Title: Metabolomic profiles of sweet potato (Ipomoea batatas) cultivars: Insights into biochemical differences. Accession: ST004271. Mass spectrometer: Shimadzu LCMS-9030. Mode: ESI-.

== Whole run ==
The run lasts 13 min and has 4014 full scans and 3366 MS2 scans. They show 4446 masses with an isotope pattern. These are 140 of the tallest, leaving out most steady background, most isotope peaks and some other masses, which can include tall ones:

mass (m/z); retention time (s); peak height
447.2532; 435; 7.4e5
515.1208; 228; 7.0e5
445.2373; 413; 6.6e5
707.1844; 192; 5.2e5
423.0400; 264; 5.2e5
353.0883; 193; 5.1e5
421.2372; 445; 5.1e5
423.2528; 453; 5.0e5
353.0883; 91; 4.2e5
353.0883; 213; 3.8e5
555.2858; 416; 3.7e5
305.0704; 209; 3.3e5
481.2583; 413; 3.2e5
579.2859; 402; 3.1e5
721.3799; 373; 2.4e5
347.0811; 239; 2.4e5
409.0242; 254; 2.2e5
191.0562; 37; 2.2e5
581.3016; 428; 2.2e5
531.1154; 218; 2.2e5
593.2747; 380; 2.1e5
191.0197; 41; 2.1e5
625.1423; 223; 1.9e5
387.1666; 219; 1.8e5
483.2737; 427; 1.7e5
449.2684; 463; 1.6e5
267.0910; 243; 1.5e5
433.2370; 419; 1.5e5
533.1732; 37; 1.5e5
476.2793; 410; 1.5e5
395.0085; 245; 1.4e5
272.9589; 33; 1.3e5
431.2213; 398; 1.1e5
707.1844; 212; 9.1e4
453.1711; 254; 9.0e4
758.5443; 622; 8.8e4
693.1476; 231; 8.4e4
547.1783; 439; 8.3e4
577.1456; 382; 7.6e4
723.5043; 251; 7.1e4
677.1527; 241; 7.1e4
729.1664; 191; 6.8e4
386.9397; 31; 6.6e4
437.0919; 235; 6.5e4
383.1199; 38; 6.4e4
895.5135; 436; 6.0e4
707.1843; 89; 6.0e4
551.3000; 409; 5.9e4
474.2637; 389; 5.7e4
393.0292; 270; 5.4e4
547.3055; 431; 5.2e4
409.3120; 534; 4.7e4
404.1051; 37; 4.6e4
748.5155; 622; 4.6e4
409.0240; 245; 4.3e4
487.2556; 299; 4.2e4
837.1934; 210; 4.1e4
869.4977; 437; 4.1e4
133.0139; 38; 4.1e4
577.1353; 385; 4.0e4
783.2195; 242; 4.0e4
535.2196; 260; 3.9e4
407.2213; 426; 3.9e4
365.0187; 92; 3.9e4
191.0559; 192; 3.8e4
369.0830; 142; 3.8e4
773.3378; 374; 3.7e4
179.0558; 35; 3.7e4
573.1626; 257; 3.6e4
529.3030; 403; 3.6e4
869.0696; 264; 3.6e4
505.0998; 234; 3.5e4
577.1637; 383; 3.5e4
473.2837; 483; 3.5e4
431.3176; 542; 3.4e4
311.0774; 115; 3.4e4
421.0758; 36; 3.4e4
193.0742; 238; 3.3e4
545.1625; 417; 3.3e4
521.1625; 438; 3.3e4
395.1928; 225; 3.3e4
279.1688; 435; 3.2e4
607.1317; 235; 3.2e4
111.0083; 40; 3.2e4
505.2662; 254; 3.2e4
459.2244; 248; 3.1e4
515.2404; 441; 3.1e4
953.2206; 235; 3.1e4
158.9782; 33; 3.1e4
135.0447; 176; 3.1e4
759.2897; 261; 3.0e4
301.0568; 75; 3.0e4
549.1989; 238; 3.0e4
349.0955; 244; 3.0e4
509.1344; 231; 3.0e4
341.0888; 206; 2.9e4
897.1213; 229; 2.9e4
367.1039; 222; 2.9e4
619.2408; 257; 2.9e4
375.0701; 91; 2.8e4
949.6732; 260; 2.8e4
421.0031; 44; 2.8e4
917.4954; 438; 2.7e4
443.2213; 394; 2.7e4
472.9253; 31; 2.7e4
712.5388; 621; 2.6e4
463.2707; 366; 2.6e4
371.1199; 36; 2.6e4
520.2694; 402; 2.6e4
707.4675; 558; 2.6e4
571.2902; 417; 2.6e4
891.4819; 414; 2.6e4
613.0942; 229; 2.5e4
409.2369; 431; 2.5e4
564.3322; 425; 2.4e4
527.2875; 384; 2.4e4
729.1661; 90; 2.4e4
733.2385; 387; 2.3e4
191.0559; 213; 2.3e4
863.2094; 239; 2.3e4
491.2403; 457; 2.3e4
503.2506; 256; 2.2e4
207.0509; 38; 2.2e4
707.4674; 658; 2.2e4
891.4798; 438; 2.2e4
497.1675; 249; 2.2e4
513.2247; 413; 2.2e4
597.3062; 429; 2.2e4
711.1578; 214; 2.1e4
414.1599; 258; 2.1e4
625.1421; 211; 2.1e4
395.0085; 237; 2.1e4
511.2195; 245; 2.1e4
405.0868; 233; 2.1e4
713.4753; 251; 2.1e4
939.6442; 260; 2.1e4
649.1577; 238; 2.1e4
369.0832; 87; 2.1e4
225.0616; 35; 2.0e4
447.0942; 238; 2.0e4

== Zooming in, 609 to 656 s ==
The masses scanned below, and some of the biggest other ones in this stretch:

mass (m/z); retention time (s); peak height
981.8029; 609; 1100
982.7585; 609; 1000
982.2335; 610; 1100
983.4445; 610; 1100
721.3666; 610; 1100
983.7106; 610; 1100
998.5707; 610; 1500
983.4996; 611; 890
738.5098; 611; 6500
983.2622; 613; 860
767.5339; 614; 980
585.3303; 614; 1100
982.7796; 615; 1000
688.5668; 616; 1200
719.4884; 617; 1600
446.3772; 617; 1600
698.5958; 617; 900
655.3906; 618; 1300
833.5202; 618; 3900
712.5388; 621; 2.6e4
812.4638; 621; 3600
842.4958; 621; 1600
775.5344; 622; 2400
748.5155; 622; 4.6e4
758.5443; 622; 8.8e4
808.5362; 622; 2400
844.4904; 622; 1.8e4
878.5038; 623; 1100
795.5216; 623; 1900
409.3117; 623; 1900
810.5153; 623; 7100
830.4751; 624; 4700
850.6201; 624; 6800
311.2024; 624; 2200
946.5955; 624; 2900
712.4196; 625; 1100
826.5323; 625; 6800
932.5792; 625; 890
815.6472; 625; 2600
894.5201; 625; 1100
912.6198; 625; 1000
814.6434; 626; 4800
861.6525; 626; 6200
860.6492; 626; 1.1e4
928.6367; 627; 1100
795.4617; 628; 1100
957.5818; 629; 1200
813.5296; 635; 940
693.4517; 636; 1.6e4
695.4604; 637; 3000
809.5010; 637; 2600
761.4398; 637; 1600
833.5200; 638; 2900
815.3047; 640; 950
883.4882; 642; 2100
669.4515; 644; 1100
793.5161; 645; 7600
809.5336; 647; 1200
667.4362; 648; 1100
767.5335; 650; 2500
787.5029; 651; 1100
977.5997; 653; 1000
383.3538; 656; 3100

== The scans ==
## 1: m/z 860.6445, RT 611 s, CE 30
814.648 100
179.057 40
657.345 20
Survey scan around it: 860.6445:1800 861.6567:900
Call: Ion formula C47H90NO12-; adduct and structure open. This scan alone may not settle the call.

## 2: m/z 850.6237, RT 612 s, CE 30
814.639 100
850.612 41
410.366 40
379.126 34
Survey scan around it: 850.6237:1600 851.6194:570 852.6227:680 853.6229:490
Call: Comes out with scan 1, and the two masses fit one molecule, C46H89NO10, as [M+HCOO]- there and [M+Cl]- here. So this ion is probably C46H89ClNO10-.
Assigned peaks:
- 814.639 C46H88NO10- (loss of HCl)
- 850.612 C46H89ClNO10- (precursor)

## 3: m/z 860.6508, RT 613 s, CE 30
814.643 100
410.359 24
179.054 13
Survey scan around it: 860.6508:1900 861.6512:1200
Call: Ion formula C47H90NO12-; adduct and structure open. Likely class: Sphingolipids.
Assigned peaks:
- 814.643 C46H88NO10- (loss of CH2O2)

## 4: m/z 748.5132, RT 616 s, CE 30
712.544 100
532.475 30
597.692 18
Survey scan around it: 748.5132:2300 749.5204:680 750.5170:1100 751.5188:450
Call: Ion formula probably C40H75ClNO9-. Another ion of the same compound would help confirm this.

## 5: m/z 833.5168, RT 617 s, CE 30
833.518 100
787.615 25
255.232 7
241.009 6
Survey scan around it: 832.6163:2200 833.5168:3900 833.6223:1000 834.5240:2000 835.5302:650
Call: Ion formula probably C43H78O13P-. This scan alone may not settle the call.

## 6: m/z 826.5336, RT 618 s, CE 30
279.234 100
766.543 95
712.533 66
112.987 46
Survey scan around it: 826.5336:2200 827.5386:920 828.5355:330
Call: Comes out with scan 4, and the two masses fit one molecule, C40H75NO9, as [M+Cl]- there and [M+CF3COO]- here. Likely the lipid HexCer 34:2;O3 (C40H75NO9, [M+CF3COO]-). Another ion of the same compound would help confirm this.

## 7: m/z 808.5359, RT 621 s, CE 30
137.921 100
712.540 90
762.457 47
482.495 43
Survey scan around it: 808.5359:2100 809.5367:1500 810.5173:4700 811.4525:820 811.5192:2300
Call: Ion formula probably C42H79ClNO11-. Another ion of the same compound would help confirm this. Some main peaks are unassigned, so the spectrum may be mixed.

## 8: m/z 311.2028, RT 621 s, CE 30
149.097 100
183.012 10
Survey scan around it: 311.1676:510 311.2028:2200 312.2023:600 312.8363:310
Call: Likely formula C21H28O2 ([M-H]-, ion C21H27O2-). Likely class: Benzene and substituted derivatives.
Chance of each structure for C21H28O2 [M-H]-:
- 2-[(3,5-diethyl-2-hydroxyphenyl)methyl]-4,6-diethylphenol, CCc1cc(CC)c(O)c(Cc2cc(CC)cc(CC)c2O)c1, p=0.10
- Cc1cc(Cc2cc(C)c(C(C)C)cc2O)c(O)cc1C(C)C, p=0.07
- 2-tert-butyl-6-[(3-tert-butyl-2-hydroxyphenyl)methyl]phenol, CC(C)(C)c1cccc(Cc2cccc(C(C)(C)C)c2O)c1O, p=0.06
- 4-tert-butyl-2-[(5-tert-butyl-2-hydroxyphenyl)methyl]phenol, CC(C)(C)c1ccc(O)c(Cc2cc(C(C)(C)C)ccc2O)c1, p=0.06
- none of these, p=0.71
Assigned peaks:
- 149.097 C10H13O- (loss of C11H14O)

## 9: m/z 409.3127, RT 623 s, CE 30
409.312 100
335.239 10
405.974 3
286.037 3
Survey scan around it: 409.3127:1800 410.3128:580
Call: Ion formula probably C28H41O2-.
Assigned peaks:
- 335.239 C24H31O- (loss of C4H10O)
- 409.312 C28H41O2- (precursor)

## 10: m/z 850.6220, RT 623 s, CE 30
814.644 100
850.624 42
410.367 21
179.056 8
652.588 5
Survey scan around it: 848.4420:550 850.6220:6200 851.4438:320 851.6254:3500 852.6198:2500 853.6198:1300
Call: Elutes with scan 1, and the two masses fit one molecule, C46H89NO10, as [M+HCOO]- there and [M+Cl]- here. So this ion is probably C46H89ClNO10-.
Assigned peaks:
- 179.056 C6H11O6-
- 652.588 C40H78NO5- (loss of C6H11ClO5)
- 814.644 C46H88NO10- (loss of HCl)
- 850.624 C46H89ClNO10- (precursor)

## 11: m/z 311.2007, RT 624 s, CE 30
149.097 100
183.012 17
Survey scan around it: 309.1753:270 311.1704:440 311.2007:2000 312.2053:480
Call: Likely formula C21H28O2 ([M-H]-, ion C21H27O2-). Likely class: Benzene and substituted derivatives.
Chance of each structure for C21H28O2 [M-H]-:
- 2-[(3,5-diethyl-2-hydroxyphenyl)methyl]-4,6-diethylphenol, CCc1cc(CC)c(O)c(Cc2cc(CC)cc(CC)c2O)c1, p=0.10
- Cc1cc(Cc2cc(C)c(C(C)C)cc2O)c(O)cc1C(C)C, p=0.07
- 2-tert-butyl-6-[(3-tert-butyl-2-hydroxyphenyl)methyl]phenol, CC(C)(C)c1cccc(Cc2cccc(C(C)(C)C)c2O)c1O, p=0.06
- 4-tert-butyl-2-[(5-tert-butyl-2-hydroxyphenyl)methyl]phenol, CC(C)(C)c1ccc(O)c(Cc2cc(C(C)(C)C)ccc2O)c1, p=0.06
- none of these, p=0.71
Assigned peaks:
- 149.097 C10H13O- (loss of C11H14O)

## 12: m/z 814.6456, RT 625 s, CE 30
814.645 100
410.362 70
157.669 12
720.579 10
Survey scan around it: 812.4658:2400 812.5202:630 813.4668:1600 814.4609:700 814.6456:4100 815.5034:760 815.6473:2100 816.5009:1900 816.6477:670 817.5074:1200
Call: Comes out with scan 10, and the two masses fit one molecule, C46H89NO10, as [M+Cl]- there and [M-H]- here. Likely the lipid HexCer 40:1;O4 (C46H89NO10, [M-H]-). Another ion of the same compound would help confirm this.
Assigned peaks:
- 410.362 C25H48NO3-
- 720.579 C43H78NO7-
- 814.645 C46H88NO10- (precursor)

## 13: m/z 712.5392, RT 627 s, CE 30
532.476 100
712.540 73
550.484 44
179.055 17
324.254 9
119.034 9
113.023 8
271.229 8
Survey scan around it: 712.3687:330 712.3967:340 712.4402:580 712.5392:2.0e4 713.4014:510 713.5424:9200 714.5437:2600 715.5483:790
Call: Elutes with scan 6, and the two masses fit one molecule, C40H75NO9, as [M+CF3COO]- there and [M-H]- here. From this scan alone: Precursor loses C6H10O5 to 550.484, C6H12O6 to 532.476. Formula: undetermined. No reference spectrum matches.

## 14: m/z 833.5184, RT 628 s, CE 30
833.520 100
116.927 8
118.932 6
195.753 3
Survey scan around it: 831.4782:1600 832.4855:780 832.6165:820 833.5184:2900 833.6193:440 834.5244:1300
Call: Ion formula C43H78O13P-; adduct and structure open. This scan alone may not settle the call.

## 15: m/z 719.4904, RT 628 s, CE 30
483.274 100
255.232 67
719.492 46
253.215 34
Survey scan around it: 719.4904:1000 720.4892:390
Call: Ion formula probably C38H72O10P-.
Assigned peaks:
- 255.232 C16H31O2-
- 483.274 C22H44O9P-
- 719.492 C38H72O10P- (precursor)

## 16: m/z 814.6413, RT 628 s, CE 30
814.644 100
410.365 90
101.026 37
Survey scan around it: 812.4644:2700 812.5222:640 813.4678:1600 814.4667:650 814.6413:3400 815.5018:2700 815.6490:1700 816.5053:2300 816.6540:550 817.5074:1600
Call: Appears at about the same time as scan 10, and together they fit one molecule, C46H89NO10, as [M+Cl]- there and [M-H]- here. Lipid HexCer 40:1;O4 (C46H89NO10, [M-H]-); chains and positions are not fixed. Another ion of the same compound would help confirm this.
Assigned peaks:
- 410.365 C25H48NO3-
- 814.644 C46H88NO10- (precursor)

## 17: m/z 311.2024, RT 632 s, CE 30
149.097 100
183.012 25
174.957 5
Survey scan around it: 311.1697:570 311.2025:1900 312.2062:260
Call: Likely formula C21H28O2 ([M-H]-, ion C21H27O2-). Likely class: Benzene and substituted derivatives.
Assigned peaks:
- 149.097 C10H13O- (loss of C11H14O)

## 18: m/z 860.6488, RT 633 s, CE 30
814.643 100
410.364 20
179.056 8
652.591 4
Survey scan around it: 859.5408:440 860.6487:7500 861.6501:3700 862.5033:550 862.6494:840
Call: Elutes with scan 12, and together they fit one molecule, C46H89NO10, as [M-H]- there and [M+HCOO]- here. That would make the ion C47H90NO12-.
Assigned peaks:
- 179.056 C6H11O6-
- 410.364 C25H48NO3-
- 652.591 C40H78NO5-
- 814.643 C46H88NO10- (loss of CH2O2)

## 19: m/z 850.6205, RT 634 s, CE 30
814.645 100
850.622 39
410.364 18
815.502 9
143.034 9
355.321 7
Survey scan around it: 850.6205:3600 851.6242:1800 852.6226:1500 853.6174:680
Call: Elutes with scan 12, and the two masses fit one molecule, C46H89NO10, as [M-H]- there and [M+Cl]- here. The ion is then C46H89ClNO10-.

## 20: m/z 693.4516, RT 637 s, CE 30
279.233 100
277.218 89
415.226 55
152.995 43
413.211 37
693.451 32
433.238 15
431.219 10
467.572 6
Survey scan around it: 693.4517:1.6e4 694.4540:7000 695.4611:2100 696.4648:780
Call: PA 18:2_18:3, C39H67O8P, [M-H]-; phosphatidic acid by its class-specific fragments. Chain lengths come from the fragments; sn-positions and double-bond positions are open.
Assigned peaks:
- 152.995 C3H6O5P-
- 277.218 C18H29O2-
- 279.233 C18H31O2-
- 413.211 C21H34O6P-
- 415.226 C21H36O6P-
- 431.219 C21H36O7P-
- 693.451 C39H66O8P- (precursor)

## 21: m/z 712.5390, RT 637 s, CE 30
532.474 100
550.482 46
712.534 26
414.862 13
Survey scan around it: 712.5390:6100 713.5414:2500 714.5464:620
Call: This mass peaks at the same time as that of scan 6, and together they fit one molecule, C40H75NO9, as [M+CF3COO]- there and [M-H]- here. That would make the ion C40H74NO9-.
Assigned peaks:
- 532.474 C34H62NO3- (loss of C6H12O6)
- 550.482 C34H64NO4- (loss of C6H10O5)
- 712.534 C40H74NO9- (precursor)

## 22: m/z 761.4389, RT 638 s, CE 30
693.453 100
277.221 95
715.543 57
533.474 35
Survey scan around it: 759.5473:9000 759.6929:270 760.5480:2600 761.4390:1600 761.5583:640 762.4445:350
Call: Comes out with scan 20, and together they fit one molecule, C39H67O8P, as [M-H]- there and [M-H+HCOONa]- here. The ion is then C40H67NaO10P-.

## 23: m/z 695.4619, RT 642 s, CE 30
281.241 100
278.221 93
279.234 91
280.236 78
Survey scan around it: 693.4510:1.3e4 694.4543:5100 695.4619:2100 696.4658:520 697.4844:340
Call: A weak lead: PA 36:5, C39H67O8P, [M-H]-. The selected precursor is its M+2 isotope peak.

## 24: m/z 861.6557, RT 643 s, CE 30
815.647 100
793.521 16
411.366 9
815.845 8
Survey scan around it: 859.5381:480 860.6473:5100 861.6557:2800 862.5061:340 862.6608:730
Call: Ion formula C47H90NO12-; adduct and structure open. The selected precursor is its M+1 isotope peak.

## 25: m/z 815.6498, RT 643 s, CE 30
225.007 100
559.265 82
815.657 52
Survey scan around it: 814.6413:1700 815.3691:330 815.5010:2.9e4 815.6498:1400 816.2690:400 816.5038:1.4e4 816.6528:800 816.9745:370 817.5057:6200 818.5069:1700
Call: Ion formula probably C46H88NO10-. The selected precursor is its M+1 isotope peak. The spectrum may be mixed.

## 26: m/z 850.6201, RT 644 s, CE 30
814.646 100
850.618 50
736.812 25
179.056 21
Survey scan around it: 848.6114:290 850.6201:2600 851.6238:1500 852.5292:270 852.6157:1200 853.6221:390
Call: This mass peaks at the same time as that of scan 12, and together they fit one molecule, C46H89NO10, as [M-H]- there and [M+Cl]- here. So this ion is probably C46H89ClNO10-.

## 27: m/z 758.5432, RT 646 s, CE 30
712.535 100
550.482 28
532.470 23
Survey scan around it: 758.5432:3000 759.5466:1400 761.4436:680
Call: This mass peaks at the same time as that of scan 6, and the two masses fit one molecule, C40H75NO9, as [M+CF3COO]- there and [M+HCOO]- here. That would make the ion C41H76NO11-.
Assigned peaks:
- 550.482 C34H64NO4-
- 712.535 C40H74NO9- (loss of CH2O2)

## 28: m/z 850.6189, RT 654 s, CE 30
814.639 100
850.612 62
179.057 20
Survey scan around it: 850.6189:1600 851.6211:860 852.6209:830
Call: This mass peaks at the same time as that of scan 12, and the two masses fit one molecule, C46H89NO10, as [M-H]- there and [M+Cl]- here. The ion is then C46H89ClNO10-.
Assigned peaks:
- 814.639 C46H88NO10- (loss of HCl)
- 850.612 C46H89ClNO10- (precursor)

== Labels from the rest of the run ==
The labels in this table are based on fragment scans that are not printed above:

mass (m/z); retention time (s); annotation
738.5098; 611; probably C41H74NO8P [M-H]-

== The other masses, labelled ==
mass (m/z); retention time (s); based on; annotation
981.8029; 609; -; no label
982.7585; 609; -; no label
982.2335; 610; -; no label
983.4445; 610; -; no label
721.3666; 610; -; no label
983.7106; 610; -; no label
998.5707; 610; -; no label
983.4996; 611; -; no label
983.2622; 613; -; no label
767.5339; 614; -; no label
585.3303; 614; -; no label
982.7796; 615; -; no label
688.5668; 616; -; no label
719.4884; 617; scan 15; tentatively C38H72O10P-
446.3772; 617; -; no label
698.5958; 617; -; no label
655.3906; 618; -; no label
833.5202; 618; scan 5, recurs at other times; tentatively C43H78O13P- (perhaps background, or a peak's tail)
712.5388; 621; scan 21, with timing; probably [M-H]- of the molecule that gives 826.5323 (likely HexCer 34:2;O3)
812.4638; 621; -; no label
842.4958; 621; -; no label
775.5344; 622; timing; probably [M+NO3]- of the molecule that gives 826.5323 (likely HexCer 34:2;O3)
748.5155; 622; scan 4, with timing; probably [M+Cl]- of the molecule that gives 826.5323 (likely HexCer 34:2;O3)
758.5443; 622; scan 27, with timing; probably [M+HCOO]- of the molecule that gives 826.5323 (likely HexCer 34:2;O3)
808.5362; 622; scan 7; tentatively C42H79ClNO11- (the spectrum may be mixed)
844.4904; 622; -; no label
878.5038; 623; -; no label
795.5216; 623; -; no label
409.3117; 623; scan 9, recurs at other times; tentatively C28H41O2- (perhaps background, or a peak's tail)
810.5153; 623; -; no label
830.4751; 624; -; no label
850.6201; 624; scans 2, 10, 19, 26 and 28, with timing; probably [M+Cl]- of the molecule that gives 814.6434 (likely HexCer 40:1;O4)
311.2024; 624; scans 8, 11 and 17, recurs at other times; probably C21H28O2 [M-H]- (perhaps background, or a peak's tail)
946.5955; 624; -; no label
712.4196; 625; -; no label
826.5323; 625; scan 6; likely HexCer 34:2;O3, C40H75NO9 [M+CF3COO]-
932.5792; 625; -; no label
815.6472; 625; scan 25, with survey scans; probably an isotope peak of 814.6434
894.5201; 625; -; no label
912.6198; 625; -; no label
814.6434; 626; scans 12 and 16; likely HexCer 40:1;O4, C46H89NO10 [M-H]-
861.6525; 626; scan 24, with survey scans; probably an isotope peak of 860.6492
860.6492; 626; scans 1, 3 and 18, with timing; probably [M+HCOO]- of the molecule that gives 814.6434 (likely HexCer 40:1;O4)
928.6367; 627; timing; probably [M+CF3COO]- of the molecule that gives 814.6434 (likely HexCer 40:1;O4)
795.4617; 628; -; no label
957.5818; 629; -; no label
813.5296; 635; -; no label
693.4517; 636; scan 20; PA 18:2_18:3, C39H67O8P [M-H]-
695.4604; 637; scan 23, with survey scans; probably an isotope peak of 693.4517
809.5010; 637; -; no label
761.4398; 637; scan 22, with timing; probably [M-H+HCOONa]- of the molecule that gives 693.4517 (PA 18:2_18:3)
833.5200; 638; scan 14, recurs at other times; probably C43H78O13P- (perhaps background, or a peak's tail)
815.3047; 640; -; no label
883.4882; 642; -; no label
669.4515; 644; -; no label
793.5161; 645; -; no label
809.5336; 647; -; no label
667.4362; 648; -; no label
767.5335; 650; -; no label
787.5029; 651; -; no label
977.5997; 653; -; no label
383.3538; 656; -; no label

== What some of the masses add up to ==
- At 625 s, 5 masses probably come from one molecule, likely HexCer 34:2;O3 (C40H75NO9): 826.5323 [M+CF3COO]-, 712.5388 [M-H]-, 758.5443 [M+HCOO]-, 748.5155 [M+Cl]- and 775.5344 [M+NO3]-.
- At 626 s, 4 masses probably come from one molecule, likely HexCer 40:1;O4 (C46H89NO10): 814.6434 [M-H]-, 860.6492 [M+HCOO]-, 850.6201 [M+Cl]- and 928.6367 [M+CF3COO]-.
- At 636 s, 2 masses probably come from one molecule, PA 18:2_18:3 (C39H67O8P): 693.4517 [M-H]- and 761.4398 [M-H+HCOONa]-.